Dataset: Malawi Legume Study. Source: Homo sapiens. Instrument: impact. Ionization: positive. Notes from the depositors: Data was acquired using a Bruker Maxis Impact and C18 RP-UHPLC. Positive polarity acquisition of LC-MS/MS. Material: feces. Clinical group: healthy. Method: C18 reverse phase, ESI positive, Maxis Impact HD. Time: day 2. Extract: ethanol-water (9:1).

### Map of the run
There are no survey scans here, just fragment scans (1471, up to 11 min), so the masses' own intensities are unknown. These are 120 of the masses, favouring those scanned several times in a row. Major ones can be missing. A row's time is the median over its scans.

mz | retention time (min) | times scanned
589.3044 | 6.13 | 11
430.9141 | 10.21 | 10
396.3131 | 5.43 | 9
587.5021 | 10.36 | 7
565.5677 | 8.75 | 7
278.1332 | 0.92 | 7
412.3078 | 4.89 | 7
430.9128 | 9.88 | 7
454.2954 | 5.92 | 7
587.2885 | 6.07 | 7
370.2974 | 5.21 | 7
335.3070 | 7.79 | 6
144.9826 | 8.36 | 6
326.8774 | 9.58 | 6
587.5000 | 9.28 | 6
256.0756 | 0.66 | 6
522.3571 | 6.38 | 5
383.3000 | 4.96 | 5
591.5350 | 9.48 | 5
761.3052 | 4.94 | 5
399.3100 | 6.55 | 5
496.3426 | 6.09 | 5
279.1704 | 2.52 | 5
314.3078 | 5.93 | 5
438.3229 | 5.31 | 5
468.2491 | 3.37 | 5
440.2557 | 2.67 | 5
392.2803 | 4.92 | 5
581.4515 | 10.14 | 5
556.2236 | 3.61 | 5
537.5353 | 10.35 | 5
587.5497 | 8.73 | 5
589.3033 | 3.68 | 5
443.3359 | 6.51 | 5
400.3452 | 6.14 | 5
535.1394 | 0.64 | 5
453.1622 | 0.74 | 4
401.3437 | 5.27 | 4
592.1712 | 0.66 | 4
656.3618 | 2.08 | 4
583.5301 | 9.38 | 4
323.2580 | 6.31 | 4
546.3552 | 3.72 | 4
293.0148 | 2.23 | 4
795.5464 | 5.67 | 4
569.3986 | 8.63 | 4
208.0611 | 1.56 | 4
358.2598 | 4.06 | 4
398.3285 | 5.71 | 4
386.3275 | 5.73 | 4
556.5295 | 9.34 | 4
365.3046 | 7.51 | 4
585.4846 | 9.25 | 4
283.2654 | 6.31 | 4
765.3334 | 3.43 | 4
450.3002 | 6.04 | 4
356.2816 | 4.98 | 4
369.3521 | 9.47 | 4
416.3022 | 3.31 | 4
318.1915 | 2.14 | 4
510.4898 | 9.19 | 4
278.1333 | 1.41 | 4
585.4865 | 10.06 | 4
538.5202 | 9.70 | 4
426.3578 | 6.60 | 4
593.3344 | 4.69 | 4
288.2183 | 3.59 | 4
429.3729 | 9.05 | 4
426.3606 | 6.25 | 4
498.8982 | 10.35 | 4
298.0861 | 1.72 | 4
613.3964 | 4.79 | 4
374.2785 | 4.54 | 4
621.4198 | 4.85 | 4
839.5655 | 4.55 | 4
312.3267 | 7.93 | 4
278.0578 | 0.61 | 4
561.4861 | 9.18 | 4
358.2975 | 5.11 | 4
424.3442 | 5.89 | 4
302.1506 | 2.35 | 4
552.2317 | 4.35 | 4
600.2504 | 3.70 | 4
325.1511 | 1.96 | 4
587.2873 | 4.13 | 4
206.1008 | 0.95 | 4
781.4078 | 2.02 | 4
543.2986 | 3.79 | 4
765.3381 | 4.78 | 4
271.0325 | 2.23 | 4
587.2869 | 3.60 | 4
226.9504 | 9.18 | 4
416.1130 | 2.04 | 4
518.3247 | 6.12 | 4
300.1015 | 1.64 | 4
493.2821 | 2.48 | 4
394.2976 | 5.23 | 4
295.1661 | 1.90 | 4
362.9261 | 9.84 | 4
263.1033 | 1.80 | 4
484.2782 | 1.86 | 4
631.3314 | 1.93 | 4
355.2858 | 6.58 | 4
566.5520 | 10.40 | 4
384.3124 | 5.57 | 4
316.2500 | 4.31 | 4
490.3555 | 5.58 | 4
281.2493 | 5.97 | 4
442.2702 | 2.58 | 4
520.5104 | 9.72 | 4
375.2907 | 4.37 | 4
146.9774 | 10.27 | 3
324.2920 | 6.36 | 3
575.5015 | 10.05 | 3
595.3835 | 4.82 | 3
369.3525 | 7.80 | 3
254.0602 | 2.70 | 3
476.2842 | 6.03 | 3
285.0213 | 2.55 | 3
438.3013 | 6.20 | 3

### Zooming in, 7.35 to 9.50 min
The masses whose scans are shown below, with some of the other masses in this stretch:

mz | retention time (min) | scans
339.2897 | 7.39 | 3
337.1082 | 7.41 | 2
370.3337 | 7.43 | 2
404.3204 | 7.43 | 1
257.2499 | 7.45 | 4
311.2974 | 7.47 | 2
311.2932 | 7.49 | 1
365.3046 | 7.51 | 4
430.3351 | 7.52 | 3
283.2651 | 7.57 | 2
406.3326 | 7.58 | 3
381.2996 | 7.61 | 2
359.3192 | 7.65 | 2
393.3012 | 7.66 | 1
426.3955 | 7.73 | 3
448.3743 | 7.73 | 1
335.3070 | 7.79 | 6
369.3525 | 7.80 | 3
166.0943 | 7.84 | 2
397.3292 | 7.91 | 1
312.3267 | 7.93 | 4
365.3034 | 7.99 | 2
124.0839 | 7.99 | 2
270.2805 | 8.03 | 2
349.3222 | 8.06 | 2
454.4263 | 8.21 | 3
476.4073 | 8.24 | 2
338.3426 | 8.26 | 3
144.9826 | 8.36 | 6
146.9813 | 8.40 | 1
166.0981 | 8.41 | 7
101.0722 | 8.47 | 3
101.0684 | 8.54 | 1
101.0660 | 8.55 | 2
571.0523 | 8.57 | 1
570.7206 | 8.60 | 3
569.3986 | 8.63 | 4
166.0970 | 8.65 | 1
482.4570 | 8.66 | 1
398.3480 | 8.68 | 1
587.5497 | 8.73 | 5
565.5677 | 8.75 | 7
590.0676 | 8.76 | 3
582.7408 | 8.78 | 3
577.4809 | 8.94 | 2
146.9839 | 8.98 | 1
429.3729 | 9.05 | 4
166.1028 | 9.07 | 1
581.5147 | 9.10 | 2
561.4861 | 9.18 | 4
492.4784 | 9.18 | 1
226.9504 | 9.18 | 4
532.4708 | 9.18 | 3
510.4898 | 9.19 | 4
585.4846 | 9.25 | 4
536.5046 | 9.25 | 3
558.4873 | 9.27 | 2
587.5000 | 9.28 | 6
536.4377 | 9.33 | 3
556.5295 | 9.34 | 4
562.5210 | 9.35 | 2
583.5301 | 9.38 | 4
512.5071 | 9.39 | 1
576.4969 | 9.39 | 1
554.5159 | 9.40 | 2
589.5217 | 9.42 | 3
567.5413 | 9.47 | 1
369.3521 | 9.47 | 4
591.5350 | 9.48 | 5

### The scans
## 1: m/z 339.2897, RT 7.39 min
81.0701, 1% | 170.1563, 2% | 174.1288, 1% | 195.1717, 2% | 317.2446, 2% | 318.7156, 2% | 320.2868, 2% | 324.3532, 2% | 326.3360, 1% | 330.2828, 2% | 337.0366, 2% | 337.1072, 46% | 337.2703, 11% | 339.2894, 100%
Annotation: Ion formula probably C21H39O3+. A better scan would help confirm this.

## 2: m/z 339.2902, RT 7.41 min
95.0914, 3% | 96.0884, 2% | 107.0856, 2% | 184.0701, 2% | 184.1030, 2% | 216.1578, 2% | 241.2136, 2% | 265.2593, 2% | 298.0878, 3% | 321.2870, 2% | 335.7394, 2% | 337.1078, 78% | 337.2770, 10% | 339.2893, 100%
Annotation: Ion formula probably C21H39O3+. A better scan would help confirm this.

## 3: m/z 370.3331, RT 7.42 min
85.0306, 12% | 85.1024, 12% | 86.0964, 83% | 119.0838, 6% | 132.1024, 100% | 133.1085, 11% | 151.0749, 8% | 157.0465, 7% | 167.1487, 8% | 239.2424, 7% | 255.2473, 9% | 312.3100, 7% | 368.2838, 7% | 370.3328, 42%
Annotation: Ion formula C22H44NO3+; adduct and structure open. A better scan would help confirm this. Estimated probability 0.96.
Assigned peaks: 85.1024 C6H13+; 86.0964 C5H12N+; 132.1024 C6H14NO2+; 151.0749 C9H11O2+; 370.3328 C22H44NO3+ precursor

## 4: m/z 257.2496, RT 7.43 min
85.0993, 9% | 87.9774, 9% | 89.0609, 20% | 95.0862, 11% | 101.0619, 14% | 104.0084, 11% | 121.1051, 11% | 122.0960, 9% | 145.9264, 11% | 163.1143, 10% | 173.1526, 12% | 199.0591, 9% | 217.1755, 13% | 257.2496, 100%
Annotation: Ion formula probably C16H33O2+.

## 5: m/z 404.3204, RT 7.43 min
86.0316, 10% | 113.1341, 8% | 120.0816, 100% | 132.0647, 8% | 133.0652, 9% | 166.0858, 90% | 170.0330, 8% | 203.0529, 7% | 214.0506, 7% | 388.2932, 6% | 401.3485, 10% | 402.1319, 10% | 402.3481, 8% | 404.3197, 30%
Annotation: [M+H]+ of C25H41NO3; probably Phe-C16:0, CCCCCCCCCCCCCCCC(=O)NC(Cc1ccccc1)C(=O)O or a near isomer. Estimated probability 0.74. Class: Carboxylic acids and derivatives.
Assigned peaks: 113.1341 C8H17+; 120.0816 C8H10N+; 132.0647 C5H10NO3+; 133.0652 C9H9O+; 166.0858 C9H12NO2+; 404.3197 C25H42NO3+ precursor
Candidates for C25H41NO3 [M+H]+, with the chance of each: Phe-C16:0, CCCCCCCCCCCCCCCC(=O)NC(Cc1ccccc1)C(=O)O (45%); not listed (55%)

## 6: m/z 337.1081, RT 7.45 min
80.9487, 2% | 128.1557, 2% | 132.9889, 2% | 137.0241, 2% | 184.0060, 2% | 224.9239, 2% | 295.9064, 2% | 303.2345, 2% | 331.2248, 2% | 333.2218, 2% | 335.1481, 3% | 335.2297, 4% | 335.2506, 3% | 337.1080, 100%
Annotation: Ion formula probably C18H18NaO5+. This ion alone may not settle the call.

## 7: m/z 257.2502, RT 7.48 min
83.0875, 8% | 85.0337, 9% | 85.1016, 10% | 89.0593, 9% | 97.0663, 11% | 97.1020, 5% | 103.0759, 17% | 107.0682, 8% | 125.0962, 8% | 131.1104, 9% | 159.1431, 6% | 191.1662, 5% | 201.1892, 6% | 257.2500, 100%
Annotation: Ion formula probably C16H33O2+.

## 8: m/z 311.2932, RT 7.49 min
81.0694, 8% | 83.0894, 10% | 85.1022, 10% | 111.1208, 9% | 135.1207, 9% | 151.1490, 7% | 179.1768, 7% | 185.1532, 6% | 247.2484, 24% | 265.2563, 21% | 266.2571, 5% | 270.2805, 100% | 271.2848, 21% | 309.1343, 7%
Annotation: Ion formula probably C20H39O2+. Some main peaks are unassigned, so the spectrum may be mixed.

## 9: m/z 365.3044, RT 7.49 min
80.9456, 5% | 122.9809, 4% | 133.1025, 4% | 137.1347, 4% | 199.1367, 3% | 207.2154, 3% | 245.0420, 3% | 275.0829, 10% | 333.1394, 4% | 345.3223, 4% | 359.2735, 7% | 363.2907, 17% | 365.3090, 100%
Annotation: Ion formula probably C23H41O3+. A better scan would help confirm this.

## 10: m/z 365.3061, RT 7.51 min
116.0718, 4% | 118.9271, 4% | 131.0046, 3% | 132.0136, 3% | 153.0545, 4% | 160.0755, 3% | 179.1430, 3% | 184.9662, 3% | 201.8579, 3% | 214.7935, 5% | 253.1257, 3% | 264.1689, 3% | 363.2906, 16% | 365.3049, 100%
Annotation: Ion formula probably C23H41O3+. A better scan would help confirm this.

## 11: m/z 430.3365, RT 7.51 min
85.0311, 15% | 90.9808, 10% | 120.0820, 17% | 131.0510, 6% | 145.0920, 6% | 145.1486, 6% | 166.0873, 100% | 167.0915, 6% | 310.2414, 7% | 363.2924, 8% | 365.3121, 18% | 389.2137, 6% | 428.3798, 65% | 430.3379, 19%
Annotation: Ion formula probably C27H44NO3+. Estimated probability 0.55.
Assigned peaks: 120.0820 C8H10N+; 131.0510 C9H7O+; 166.0873 C9H12NO2+; 310.2414 C18H32NO3+; 363.2924 C23H39O3+ (loss of C4H5N); 430.3379 C27H44NO3+ precursor

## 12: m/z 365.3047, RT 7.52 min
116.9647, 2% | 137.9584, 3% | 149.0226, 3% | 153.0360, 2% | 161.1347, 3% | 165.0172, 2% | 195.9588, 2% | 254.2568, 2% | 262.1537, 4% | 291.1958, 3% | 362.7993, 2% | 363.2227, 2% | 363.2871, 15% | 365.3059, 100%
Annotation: Ion formula probably C23H41O3+. A better scan would help confirm this.

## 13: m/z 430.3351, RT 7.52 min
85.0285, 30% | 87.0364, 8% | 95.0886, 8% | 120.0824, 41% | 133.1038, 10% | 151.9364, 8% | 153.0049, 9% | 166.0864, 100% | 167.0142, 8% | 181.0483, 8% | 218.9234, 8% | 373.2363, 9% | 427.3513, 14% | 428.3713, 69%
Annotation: Ion formula probably C27H44NO3+. Estimated probability 0.80.
Assigned peaks: 85.0285 C4H5O2+; 120.0824 C8H10N+; 166.0864 C9H12NO2+

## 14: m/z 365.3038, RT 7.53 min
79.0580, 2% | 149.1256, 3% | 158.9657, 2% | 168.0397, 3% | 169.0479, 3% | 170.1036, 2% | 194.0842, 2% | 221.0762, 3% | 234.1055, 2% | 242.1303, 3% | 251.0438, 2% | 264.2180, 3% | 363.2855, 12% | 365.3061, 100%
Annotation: Ion formula probably C23H41O3+. A better scan would help confirm this.

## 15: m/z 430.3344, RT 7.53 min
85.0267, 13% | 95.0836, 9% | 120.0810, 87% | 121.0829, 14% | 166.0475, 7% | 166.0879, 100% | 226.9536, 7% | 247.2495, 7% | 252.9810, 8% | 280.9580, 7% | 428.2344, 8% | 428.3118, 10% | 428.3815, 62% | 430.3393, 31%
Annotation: Ion formula C27H44NO3+; adduct and structure open. A better scan would help confirm this. Estimated probability 0.98.
Assigned peaks: 120.0810 C8H10N+; 166.0879 C9H12NO2+

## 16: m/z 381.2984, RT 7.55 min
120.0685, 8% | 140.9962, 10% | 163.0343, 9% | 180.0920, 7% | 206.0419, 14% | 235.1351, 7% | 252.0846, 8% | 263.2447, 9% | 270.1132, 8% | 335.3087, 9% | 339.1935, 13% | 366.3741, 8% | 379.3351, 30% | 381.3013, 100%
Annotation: Ion formula probably C23H41O4+. A better scan would help confirm this.

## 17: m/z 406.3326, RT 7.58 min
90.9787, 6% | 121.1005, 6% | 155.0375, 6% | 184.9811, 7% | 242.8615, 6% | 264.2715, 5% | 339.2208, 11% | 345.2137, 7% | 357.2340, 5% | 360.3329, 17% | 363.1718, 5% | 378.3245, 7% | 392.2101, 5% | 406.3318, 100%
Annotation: Ion formula C25H44NO3+; adduct and structure open. A better scan would help confirm this.

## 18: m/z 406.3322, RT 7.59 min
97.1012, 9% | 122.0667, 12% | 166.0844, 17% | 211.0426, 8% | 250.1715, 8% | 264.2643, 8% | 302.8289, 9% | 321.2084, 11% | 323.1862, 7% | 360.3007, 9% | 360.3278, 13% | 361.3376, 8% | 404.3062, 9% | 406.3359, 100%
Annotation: Ion formula C25H44NO3+; adduct and structure open. A better scan would help confirm this.

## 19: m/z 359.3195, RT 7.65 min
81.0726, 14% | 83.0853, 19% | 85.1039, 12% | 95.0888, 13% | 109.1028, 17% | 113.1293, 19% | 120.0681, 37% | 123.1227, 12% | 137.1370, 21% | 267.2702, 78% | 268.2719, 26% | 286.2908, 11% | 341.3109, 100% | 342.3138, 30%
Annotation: Ion C21H43O4+, likely [M+H]+ of C21H42O4; structure open.

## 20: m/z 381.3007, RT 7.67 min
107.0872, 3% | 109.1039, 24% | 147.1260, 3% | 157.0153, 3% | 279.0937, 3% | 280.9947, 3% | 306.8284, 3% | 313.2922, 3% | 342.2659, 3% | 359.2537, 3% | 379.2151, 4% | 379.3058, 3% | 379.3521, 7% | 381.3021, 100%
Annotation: Elutes with scan 19, and the two masses fit one molecule, C21H42O4, as [M+H]+ there and [M+Na]+ here. Without that clue: Ion formula probably C23H41O4+. A better scan would help confirm this.

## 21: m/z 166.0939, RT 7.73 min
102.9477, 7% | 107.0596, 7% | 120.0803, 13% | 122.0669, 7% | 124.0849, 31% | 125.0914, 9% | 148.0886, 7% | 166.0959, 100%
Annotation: Ion formula probably C6H13N3NaO+. A better scan would help confirm this. Estimated probability 0.54.
Assigned peaks: 124.0849 C4H11N3Na+ (loss of C2H2O); 166.0959 C6H13N3NaO+ precursor

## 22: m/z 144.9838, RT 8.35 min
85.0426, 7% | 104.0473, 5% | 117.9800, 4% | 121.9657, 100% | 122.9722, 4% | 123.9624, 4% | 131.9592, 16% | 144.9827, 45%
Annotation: Ion formula C5H2N2NaS+; adduct and structure open. A better scan would help confirm this. Some main peaks are unassigned, so the spectrum may be mixed.

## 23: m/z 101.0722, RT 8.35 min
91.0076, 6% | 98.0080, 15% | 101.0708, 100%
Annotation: Ion formula probably C4H9N2O+. A better scan would help confirm this.

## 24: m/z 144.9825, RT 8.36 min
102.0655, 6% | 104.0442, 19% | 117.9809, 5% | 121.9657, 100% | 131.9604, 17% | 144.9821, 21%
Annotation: Ion formula probably C5H2N2NaS+. A better scan would help confirm this. Some main peaks are unassigned, so the spectrum may be mixed.

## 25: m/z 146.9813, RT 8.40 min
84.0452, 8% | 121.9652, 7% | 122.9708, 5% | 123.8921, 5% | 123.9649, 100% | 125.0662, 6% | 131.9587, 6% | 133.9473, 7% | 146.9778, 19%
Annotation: Reads as inorganic or metal-containing ion. Estimated probability 0.80.

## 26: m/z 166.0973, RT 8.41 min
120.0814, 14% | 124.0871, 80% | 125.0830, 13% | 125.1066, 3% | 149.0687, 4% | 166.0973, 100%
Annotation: Ion C8H12N3O+, likely [M+H]+ of C8H11N3O; structure open. A better scan would help confirm this. Estimated probability 0.92.
Assigned peaks: 124.0871 C6H10N3+ (loss of C2H2O); 166.0973 C8H12N3O+ precursor

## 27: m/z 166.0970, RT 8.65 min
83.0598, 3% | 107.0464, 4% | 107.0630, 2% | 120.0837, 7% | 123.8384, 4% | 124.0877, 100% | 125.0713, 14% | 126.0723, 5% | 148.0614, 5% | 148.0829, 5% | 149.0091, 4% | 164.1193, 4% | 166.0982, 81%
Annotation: Ion C8H12N3O+, likely [M+H]+ of C8H11N3O; structure open. A better scan would help confirm this. Estimated probability 0.90.
Assigned peaks: 124.0877 C6H10N3+ (loss of C2H2O); 125.0713 C6H9N2O+ (loss of C2H3N); 166.0982 C8H12N3O+ precursor

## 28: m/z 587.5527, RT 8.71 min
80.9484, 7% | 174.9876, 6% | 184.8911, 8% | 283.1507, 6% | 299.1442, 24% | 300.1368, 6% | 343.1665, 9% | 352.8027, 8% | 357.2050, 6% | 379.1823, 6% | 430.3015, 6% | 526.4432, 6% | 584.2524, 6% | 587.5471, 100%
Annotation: Ion formula probably C36H72N2NaO2+. This ion alone may not settle the call.

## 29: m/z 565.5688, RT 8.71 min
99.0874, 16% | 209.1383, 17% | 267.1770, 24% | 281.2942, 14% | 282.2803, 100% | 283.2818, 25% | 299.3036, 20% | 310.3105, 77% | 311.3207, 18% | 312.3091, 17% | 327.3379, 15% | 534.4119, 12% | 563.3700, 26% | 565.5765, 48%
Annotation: Ion formula probably C36H73N2O2+.

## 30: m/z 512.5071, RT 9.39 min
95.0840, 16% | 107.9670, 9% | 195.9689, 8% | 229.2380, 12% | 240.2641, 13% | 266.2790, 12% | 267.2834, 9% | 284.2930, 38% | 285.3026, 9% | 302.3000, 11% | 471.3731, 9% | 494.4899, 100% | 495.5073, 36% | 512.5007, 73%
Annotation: Ion formula C32H66NO3+; adduct and structure open. Estimated probability 0.98.
Assigned peaks: 284.2930 C18H38NO+; 494.4899 C32H64NO2+ (loss of H2O); 512.5007 C32H66NO3+ precursor

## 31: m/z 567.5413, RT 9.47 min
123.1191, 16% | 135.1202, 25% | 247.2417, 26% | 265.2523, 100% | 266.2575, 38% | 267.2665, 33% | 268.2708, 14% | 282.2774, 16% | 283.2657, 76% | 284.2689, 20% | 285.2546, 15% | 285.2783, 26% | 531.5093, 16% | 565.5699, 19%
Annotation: Ion formula C36H71O4+; adduct and structure open. Estimated probability 1.00.
Assigned peaks: 247.2417 C18H31+; 265.2523 C18H33O+; 267.2665 C18H35O+; 283.2657 C18H35O2+; 285.2783 C18H37O2+

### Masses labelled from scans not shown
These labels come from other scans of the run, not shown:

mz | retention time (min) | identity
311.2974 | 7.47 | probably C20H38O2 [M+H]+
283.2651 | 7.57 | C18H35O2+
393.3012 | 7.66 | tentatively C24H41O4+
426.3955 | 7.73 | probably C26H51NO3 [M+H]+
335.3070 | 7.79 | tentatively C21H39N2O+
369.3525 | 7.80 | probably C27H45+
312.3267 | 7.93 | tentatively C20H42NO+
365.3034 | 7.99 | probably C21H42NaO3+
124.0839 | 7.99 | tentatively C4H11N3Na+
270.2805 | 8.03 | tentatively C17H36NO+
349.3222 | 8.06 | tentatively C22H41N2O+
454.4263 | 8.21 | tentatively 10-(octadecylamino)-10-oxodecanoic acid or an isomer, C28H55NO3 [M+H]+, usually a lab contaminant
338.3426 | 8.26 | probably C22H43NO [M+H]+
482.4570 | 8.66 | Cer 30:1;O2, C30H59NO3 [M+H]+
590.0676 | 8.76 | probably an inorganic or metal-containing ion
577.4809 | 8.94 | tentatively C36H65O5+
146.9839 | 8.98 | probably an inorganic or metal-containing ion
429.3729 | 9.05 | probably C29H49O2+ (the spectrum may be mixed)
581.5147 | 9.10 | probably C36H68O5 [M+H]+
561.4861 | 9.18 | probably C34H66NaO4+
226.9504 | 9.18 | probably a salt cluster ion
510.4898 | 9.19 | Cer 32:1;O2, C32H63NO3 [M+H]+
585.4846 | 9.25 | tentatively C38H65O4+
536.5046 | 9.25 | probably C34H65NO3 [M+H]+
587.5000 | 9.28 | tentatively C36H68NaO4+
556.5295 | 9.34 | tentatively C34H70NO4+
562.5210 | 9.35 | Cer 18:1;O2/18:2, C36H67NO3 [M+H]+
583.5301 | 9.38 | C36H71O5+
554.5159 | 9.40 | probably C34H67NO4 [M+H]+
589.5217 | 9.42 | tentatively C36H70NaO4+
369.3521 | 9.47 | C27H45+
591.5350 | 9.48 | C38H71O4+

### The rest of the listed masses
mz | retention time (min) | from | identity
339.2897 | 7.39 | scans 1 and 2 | tentatively C21H39O3+
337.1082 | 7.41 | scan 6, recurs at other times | tentatively C18H18NaO5+ (perhaps background, or a peak's tail)
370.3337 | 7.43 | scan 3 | probably C22H44NO3+
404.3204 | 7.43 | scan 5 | likely Phe-C16:0 or an isomer, C25H41NO3 [M+H]+
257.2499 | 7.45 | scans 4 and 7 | tentatively C16H33O2+
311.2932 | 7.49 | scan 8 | tentatively C20H39O2+ (the spectrum may be mixed)
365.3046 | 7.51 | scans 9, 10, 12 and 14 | tentatively C23H41O3+
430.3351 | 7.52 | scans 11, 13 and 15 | tentatively C27H44NO3+
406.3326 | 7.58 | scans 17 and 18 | probably C25H44NO3+
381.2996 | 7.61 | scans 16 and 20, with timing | tentatively C23H41O4+, though it may just be [M+Na]+ of the molecule that gives 359.3192 (C21H42O4)
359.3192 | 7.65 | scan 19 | probably C21H42O4 [M+H]+
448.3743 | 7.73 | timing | probably [M+Na]+ of the molecule that gives 426.3955 (C26H51NO3)
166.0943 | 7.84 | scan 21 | tentatively C6H13N3NaO+
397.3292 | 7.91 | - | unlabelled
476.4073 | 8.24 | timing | probably [M+Na]+ of the molecule that gives 454.4263 (tentatively 10-(octadecylamino)-10-oxodecanoic acid or an isomer), usually a lab contaminant
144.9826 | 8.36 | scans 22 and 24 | probably C5H2N2NaS+ (the spectrum may be mixed)
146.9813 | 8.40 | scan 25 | probably an inorganic or metal-containing ion
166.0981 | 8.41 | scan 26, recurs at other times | probably C8H11N3O [M+H]+ (perhaps background, or a peak's tail)
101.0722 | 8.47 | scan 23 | tentatively C4H9N2O+
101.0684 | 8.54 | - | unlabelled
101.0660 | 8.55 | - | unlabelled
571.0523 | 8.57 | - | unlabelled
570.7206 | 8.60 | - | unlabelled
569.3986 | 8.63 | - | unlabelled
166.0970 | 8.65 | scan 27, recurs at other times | probably C8H11N3O [M+H]+ (perhaps background, or a peak's tail)
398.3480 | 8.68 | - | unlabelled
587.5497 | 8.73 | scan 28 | tentatively C36H72N2NaO2+
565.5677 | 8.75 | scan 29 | tentatively C36H73N2O2+
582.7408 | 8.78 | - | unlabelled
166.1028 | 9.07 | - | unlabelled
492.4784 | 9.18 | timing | probably [M+H-H2O]+ of the molecule that gives 510.4898 (Cer 32:1;O2)
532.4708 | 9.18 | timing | probably [M+Na]+ of the molecule that gives 510.4898 (Cer 32:1;O2)
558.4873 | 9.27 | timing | probably [M+Na]+ of the molecule that gives 536.5046 (C34H65NO3)
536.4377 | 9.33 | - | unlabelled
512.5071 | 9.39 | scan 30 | C32H66NO3+
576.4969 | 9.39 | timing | probably [M+Na]+ of the molecule that gives 554.5159 (C34H67NO4)
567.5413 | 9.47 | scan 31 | C36H71O4+

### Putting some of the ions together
- At 7.73 min, 2 masses probably come from one molecule, C26H51NO3: 426.3955 [M+H]+ and 448.3743 [M+Na]+.
- At 8.21 min, 2 masses probably come from one molecule, tentatively 10-(octadecylamino)-10-oxodecanoic acid or an isomer (C28H55NO3), usually a lab contaminant: 454.4263 [M+H]+ and 476.4073 [M+Na]+.
- At 9.19 min, 3 masses probably come from one molecule, Cer 32:1;O2 (C32H63NO3): 510.4898 [M+H]+, 532.4708 [M+Na]+ and 492.4784 [M+H-H2O]+.
- At 9.25 min, 2 masses probably come from one molecule, C34H65NO3: 536.5046 [M+H]+ and 558.4873 [M+Na]+.
- At 9.40 min, 2 masses probably come from one molecule, C34H67NO4: 554.5159 [M+H]+ and 576.4969 [M+Na]+.